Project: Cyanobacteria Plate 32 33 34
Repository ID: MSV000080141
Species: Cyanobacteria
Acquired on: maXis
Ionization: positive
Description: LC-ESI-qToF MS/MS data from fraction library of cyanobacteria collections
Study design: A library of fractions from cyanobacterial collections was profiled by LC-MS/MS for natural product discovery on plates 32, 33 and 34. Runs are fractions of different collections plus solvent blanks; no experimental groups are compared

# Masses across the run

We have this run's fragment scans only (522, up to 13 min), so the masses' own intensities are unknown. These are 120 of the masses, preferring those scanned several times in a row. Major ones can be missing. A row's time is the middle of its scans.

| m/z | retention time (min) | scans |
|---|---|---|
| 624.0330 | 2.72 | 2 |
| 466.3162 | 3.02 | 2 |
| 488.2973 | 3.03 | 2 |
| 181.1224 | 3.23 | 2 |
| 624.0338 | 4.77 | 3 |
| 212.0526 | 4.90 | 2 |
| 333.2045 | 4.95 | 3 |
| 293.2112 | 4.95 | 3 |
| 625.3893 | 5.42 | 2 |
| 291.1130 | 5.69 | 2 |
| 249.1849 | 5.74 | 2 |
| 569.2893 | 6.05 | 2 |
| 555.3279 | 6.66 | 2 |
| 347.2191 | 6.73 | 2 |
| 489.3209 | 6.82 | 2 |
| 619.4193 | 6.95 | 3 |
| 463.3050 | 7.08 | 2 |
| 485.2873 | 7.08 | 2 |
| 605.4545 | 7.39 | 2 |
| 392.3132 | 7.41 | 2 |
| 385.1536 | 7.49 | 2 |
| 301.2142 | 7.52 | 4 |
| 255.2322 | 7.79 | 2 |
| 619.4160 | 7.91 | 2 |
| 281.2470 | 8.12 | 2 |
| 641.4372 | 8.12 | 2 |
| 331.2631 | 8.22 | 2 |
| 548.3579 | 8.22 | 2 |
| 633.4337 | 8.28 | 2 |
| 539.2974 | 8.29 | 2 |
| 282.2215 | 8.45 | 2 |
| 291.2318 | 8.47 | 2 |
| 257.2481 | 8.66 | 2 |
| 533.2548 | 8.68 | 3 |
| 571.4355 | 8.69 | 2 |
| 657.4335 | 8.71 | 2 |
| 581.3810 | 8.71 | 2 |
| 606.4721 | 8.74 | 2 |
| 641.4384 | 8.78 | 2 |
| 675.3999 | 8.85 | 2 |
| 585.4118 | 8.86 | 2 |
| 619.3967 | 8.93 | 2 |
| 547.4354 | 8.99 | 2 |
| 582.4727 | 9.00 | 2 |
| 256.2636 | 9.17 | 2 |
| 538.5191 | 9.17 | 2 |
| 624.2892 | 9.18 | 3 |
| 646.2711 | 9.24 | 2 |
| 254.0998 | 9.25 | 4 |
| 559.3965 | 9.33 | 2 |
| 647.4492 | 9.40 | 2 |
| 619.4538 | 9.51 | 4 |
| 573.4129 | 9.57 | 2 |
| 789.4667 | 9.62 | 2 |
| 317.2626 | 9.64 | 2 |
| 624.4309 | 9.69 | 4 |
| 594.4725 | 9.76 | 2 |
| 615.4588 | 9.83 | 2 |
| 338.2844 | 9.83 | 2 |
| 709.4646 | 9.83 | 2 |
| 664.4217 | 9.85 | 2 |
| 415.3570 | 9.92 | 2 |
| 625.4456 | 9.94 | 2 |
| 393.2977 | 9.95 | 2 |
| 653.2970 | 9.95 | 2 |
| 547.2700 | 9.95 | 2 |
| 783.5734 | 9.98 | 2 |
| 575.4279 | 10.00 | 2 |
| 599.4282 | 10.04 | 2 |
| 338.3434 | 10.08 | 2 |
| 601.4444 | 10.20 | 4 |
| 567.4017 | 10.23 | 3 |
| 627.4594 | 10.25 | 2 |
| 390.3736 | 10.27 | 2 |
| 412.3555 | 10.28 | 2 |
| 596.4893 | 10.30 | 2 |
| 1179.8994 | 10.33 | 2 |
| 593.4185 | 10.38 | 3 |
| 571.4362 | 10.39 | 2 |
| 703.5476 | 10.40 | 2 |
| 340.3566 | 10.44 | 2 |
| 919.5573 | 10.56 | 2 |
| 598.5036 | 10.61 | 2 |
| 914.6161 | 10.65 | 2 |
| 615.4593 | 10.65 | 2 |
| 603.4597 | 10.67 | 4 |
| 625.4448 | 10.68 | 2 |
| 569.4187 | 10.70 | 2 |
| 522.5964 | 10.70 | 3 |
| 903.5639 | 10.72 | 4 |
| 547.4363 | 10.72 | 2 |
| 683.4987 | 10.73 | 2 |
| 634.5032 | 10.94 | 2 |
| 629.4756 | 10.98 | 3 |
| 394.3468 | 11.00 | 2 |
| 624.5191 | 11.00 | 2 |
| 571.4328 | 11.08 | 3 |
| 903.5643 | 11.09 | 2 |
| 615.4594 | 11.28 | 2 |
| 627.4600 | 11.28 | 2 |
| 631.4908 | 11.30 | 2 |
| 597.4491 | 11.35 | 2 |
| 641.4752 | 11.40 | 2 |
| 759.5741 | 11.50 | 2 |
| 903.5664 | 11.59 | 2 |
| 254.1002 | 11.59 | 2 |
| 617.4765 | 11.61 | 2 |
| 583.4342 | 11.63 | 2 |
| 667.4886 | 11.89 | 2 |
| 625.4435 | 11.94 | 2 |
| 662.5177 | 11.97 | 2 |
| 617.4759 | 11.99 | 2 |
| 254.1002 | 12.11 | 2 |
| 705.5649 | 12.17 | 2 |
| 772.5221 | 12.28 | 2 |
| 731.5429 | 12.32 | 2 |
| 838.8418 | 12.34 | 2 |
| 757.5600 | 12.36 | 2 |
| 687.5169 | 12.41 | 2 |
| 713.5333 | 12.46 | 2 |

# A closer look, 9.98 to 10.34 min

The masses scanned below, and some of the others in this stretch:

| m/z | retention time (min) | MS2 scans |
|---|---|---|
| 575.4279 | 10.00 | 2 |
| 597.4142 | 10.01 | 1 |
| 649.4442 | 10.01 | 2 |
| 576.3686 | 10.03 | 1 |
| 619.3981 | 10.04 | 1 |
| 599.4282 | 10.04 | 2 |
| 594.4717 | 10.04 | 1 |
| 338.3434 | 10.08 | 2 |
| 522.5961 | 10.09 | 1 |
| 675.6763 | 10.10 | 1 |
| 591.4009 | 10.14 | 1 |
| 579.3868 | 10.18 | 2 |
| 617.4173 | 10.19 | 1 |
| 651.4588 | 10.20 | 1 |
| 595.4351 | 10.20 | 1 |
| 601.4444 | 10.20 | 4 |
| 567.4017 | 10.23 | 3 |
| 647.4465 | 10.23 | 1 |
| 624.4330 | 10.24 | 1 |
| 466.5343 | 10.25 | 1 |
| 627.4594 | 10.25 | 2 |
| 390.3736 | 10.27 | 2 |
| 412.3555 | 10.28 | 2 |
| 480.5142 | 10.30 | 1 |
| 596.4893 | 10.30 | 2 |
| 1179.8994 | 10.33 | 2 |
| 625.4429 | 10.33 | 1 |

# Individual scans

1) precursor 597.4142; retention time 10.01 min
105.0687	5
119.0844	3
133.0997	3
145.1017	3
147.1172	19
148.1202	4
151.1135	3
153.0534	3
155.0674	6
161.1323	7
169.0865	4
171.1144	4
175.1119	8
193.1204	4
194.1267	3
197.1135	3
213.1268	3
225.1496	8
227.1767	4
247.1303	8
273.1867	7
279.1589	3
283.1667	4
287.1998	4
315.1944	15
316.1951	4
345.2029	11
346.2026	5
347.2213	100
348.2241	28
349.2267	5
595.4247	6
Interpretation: Ion formula probably C37H57O6+.
Assigned peaks: 147.1172 = C11H15+; 161.1323 = C12H17+; 175.1119 = C12H15O+; 225.1496 = C13H21O3+; 315.1944 = C20H27O3+; 347.2213 = C21H31O4+

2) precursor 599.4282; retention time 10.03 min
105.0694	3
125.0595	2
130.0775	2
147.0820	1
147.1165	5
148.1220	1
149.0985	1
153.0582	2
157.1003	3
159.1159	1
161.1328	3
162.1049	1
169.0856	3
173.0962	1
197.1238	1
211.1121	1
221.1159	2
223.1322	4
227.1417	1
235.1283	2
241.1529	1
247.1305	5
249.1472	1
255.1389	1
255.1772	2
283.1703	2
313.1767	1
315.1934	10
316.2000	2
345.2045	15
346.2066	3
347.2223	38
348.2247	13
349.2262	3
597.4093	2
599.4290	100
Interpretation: Ion formula probably C35H60NaO6+.
Assigned peaks: 105.0694 = C8H9+; 125.0595 = C7H9O2+; 147.1165 = C11H15+; 157.1003 = C12H13+; 161.1328 = C12H17+; 169.0856 = C9H13O3+; 223.1322 = C13H19O3+; 247.1305 = C13H20NaO3+; 283.1703 = C19H23O2+; 347.2223 = C21H31O4+; 599.4290 = precursor

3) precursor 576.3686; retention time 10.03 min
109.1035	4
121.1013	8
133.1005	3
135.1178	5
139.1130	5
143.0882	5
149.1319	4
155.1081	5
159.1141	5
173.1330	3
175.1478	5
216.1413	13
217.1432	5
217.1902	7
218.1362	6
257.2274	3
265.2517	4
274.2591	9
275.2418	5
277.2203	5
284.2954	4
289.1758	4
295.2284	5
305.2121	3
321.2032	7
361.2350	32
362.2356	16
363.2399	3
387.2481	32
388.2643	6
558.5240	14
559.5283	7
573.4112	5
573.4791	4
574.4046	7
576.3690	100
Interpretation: Small ions: 173.1330 C13H17+, 149.1319 C11H17+, 135.1178 C10H15+, 133.1005 C10H13+, 121.1013 C9H13+.

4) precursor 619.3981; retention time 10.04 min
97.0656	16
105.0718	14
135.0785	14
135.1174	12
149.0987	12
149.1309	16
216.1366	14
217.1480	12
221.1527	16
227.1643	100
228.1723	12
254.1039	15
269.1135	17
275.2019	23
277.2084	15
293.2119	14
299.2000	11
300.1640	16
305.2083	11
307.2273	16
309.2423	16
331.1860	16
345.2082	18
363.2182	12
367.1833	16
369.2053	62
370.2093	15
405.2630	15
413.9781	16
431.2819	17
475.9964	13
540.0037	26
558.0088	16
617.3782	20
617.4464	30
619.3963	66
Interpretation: Small ions: 135.1174 C10H15+, 97.0656 C6H9O+.

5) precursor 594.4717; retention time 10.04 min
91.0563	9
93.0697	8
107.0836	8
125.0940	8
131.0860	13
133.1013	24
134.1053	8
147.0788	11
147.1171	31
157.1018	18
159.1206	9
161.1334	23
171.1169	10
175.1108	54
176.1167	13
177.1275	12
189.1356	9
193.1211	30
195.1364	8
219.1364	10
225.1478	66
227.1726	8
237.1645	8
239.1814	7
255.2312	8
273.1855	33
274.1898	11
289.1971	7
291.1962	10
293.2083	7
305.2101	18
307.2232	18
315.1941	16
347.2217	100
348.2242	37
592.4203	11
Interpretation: Small ions: 171.1169 C13H15+, 161.1334 C12H17+, 157.1018 C12H13+, 147.1171 C11H15+, 133.1013 C10H13+, 131.0860 C10H11+, 93.0697 C7H9+.

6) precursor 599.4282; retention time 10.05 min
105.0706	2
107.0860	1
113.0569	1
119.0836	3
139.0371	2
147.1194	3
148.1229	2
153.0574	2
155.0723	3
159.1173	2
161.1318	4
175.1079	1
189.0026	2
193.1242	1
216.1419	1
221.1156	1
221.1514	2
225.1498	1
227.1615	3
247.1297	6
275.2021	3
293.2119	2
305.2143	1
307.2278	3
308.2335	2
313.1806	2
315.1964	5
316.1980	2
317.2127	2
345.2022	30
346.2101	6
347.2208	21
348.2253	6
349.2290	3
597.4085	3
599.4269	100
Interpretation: Ion formula probably C35H60NaO6+.
Assigned peaks: 105.0706 = C8H9+; 107.0860 = C8H11+; 113.0569 = C4H10NaO2+; 139.0371 = C5H8NaO3+; 159.1173 = C12H15+; 161.1318 = C12H17+; 221.1514 = C12H22NaO2+; 225.1498 = C13H21O3+; 227.1615 = C11H24NaO3+; 247.1297 = C13H20NaO3+; 275.2021 = C18H27O2+; 293.2119 = C18H29O3+; 307.2278 = C19H31O3+; 313.1806 = C20H25O3+; 315.1964 = C20H27O3+; 317.2127 = C20H29O3+; 345.2022 = C19H30NaO4+; 346.2101 = C19H31NaO4+•; 599.4269 = precursor

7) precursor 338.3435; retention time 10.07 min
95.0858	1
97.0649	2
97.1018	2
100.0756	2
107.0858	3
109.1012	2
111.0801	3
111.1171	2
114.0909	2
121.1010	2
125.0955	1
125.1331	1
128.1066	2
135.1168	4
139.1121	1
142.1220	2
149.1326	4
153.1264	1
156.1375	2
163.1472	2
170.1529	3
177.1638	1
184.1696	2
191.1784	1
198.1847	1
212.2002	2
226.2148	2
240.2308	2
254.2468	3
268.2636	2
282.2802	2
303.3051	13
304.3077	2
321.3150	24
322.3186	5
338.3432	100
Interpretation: Ion formula C22H44NO+; adduct and structure open. Class: Fatty Acyls.
Assigned peaks: 95.0858 = C7H11+; 97.0649 = C6H9O+; 97.1018 = C7H13+; 100.0756 = C5H10NO+; 107.0858 = C8H11+; 109.1012 = C8H13+; 111.0801 = C7H11O+; 111.1171 = C8H15+; 114.0909 = C6H12NO+; 121.1010 = C9H13+; 125.0955 = C8H13O+; 125.1331 = C9H17+; 128.1066 = C7H14NO+; 135.1168 = C10H15+; 139.1121 = C9H15O+; 142.1220 = C8H16NO+; 149.1326 = C11H17+; 153.1264 = C10H17O+; 156.1375 = C9H18NO+; 163.1472 = C12H19+; 170.1529 = C10H20NO+; 177.1638 = C13H21+; 184.1696 = C11H22NO+; 198.1847 = C12H24NO+; 212.2002 = C13H26NO+; 226.2148 = C14H28NO+; 240.2308 = C15H30NO+; 254.2468 = C16H32NO+; 268.2636 = C17H34NO+; 282.2802 = C18H36NO+; 303.3051 = C22H39+; 321.3150 = C22H41O+; 338.3432 = precursor

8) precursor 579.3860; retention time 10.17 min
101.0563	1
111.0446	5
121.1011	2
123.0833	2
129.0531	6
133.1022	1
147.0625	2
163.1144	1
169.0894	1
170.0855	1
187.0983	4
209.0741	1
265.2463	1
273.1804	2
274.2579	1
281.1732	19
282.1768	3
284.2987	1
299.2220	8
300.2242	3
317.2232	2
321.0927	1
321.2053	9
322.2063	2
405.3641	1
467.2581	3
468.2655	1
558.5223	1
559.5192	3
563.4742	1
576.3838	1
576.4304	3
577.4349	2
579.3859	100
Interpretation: C31H56NaO8+; most likely C31H56O8 as [M+Na]+. No structure assigned.
Assigned peaks: 111.0446 = C6H7O2+; 121.1011 = C9H13+; 129.0531 = C4H10NaO3+; 133.1022 = C10H13+; 299.2220 = C17H31O4+; 467.2581 = C23H40NaO8+; 579.3859 = precursor

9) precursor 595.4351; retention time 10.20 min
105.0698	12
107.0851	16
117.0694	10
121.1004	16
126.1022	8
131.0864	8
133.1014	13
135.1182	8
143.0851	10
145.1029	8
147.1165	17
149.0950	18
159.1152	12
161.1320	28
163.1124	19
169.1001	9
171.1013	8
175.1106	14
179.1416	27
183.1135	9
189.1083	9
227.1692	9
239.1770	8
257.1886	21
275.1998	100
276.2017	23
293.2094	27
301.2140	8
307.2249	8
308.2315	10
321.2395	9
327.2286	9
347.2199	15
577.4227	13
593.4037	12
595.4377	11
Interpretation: Mass differences fit H2O to 577.4227. Small ions: 163.1124 C11H15O+, 161.1320 C12H17+, 147.1165 C11H15+, 143.0851 C11H11+, 133.1014 C10H13+, 131.0864 C10H11+, 121.1004 C9H13+, 117.0694 C9H9+, 107.0851 C8H11+, 105.0698 C8H9+. Candidate ion formulas, none certain: C36H60NaO5+, score 0.23.

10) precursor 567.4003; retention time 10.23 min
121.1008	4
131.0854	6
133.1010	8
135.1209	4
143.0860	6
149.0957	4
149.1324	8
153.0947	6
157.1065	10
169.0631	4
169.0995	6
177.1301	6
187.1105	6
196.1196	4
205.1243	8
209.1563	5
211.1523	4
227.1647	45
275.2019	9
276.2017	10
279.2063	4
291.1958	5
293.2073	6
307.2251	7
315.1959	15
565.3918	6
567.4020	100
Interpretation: Small ions: 149.1324 C11H17+, 143.0860 C11H11+, 133.1010 C10H13+, 131.0854 C10H11+, 121.1008 C9H13+.

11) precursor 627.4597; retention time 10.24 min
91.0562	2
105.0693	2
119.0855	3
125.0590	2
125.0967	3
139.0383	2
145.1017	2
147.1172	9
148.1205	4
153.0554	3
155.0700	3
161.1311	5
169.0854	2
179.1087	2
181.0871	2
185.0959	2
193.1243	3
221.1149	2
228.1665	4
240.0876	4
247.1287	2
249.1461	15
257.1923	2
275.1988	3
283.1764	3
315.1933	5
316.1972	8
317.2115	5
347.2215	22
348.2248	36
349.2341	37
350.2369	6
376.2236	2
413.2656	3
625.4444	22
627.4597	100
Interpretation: Small ions: 153.0554 C8H9O3+, 147.1172 C11H15+, 145.1017 C11H13+, 125.0967 C8H13O+, 119.0855 C9H11+, 105.0693 C8H9+.

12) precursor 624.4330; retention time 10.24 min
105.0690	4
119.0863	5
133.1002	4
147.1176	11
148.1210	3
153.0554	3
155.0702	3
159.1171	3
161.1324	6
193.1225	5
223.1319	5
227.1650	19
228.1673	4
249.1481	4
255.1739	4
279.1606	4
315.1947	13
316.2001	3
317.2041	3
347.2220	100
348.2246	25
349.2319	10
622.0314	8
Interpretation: Small ions: 161.1324 C12H17+, 147.1176 C11H15+.

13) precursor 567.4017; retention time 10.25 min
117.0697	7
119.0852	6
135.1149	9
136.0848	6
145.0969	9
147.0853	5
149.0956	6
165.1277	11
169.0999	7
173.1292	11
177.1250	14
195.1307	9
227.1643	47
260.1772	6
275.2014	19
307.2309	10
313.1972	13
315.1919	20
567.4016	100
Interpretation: Small ions: 165.1277 C11H17O+, 145.0969 C6H13N2O2+, 119.0852 C9H11+, 117.0697 C9H9+.

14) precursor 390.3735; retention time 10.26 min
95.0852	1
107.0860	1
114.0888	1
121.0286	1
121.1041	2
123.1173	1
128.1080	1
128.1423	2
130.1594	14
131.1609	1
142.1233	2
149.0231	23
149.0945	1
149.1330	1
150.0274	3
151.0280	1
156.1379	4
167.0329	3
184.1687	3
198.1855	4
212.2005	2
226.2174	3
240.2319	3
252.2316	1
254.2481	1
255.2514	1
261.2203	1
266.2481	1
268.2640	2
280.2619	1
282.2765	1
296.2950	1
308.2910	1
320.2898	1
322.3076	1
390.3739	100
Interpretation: Small ions: 142.1233 C8H16NO+, 130.1594 C8H20N+, 128.1423 C8H18N+, 107.0860 C8H11+.

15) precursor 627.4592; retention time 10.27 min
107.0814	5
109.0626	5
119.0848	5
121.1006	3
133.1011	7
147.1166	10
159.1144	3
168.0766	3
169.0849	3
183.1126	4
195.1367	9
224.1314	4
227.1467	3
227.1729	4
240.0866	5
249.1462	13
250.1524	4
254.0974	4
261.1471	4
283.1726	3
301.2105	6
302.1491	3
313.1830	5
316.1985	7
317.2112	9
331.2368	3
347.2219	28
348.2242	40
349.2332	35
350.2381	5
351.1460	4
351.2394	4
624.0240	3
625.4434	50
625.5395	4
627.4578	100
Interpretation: Small ions: 147.1166 C11H15+, 133.1011 C10H13+, 121.1006 C9H13+, 119.0848 C9H11+.

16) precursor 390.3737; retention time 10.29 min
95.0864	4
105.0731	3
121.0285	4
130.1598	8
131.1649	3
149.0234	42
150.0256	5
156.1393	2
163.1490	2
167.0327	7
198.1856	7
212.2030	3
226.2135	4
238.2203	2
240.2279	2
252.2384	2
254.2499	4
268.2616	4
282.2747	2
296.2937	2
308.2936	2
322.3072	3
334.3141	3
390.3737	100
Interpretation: Small ions: 130.1598 C8H20N+, 95.0864 C7H11+.

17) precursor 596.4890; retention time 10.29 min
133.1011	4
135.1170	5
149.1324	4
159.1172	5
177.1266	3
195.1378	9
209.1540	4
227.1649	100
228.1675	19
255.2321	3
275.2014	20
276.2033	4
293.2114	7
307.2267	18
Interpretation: C35H66NO6+; most likely C35H62O6 as [M+NH4]+. No structure assigned.
Assigned peaks: 133.1011 = C10H13+; 135.1170 = C10H15+; 149.1324 = C11H17+; 159.1172 = C12H15+; 195.1378 = C12H19O2+; 209.1540 = C13H21O2+; 227.1649 = C13H23O3+; 275.2014 = C18H27O2+; 293.2114 = C18H29O3+; 307.2267 = C19H31O3+

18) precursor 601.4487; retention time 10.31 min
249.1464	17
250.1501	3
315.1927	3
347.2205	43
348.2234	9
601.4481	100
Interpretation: C35H62NaO6+; most likely C35H62O6 as [M+Na]+. No structure assigned. Another ion of the same compound would help confirm this.
Assigned peaks: 249.1464 = C13H22NaO3+; 315.1927 = C18H28NaO3+; 601.4481 = precursor

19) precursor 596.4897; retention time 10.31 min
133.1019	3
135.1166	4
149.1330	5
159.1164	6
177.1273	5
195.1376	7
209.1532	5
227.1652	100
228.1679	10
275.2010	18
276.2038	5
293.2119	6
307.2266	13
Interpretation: C35H66NO6+; most likely C35H62O6 as [M+NH4]+. No structure assigned.
Assigned peaks: 135.1166 = C10H15+; 149.1330 = C11H17+; 159.1164 = C12H15+; 177.1273 = C12H17O+; 195.1376 = C12H19O2+; 209.1532 = C13H21O2+; 227.1652 = C13H23O3+; 275.2010 = C18H27O2+; 293.2119 = C18H29O3+; 307.2266 = C19H31O3+

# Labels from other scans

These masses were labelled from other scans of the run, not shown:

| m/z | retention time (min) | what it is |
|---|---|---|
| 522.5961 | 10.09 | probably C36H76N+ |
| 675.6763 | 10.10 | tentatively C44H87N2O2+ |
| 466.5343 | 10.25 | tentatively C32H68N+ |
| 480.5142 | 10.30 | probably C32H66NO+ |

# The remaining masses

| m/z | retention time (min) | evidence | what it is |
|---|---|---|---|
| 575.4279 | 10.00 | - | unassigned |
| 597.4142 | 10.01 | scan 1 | tentatively C37H57O6+ |
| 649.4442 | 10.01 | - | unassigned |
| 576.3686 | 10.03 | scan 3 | unassigned |
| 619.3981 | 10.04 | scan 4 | unassigned |
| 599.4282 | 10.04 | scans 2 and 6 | tentatively C35H60NaO6+ |
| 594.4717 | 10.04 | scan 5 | unassigned |
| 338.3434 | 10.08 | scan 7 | C22H44NO+ |
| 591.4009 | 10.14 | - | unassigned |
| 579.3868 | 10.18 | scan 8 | probably C31H56O8 [M+Na]+ |
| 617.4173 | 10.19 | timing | probably [M+K]+ of the molecule that gives 601.4444 (C35H62O6) |
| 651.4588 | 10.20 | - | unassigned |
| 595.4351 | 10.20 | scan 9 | unassigned |
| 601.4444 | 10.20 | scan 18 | probably C35H62O6 [M+Na]+ |
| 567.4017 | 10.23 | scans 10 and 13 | unassigned |
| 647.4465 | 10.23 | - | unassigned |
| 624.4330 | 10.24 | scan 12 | unassigned |
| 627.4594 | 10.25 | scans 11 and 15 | unassigned |
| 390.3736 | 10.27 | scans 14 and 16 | unassigned |
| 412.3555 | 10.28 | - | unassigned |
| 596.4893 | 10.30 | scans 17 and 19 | probably C35H62O6 [M+NH4]+ |
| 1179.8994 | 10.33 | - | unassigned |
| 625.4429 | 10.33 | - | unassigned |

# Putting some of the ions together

- At 10.20 min, 2 masses probably come from one molecule, C35H62O6: 601.4444 [M+Na]+ and 617.4173 [M+K]+.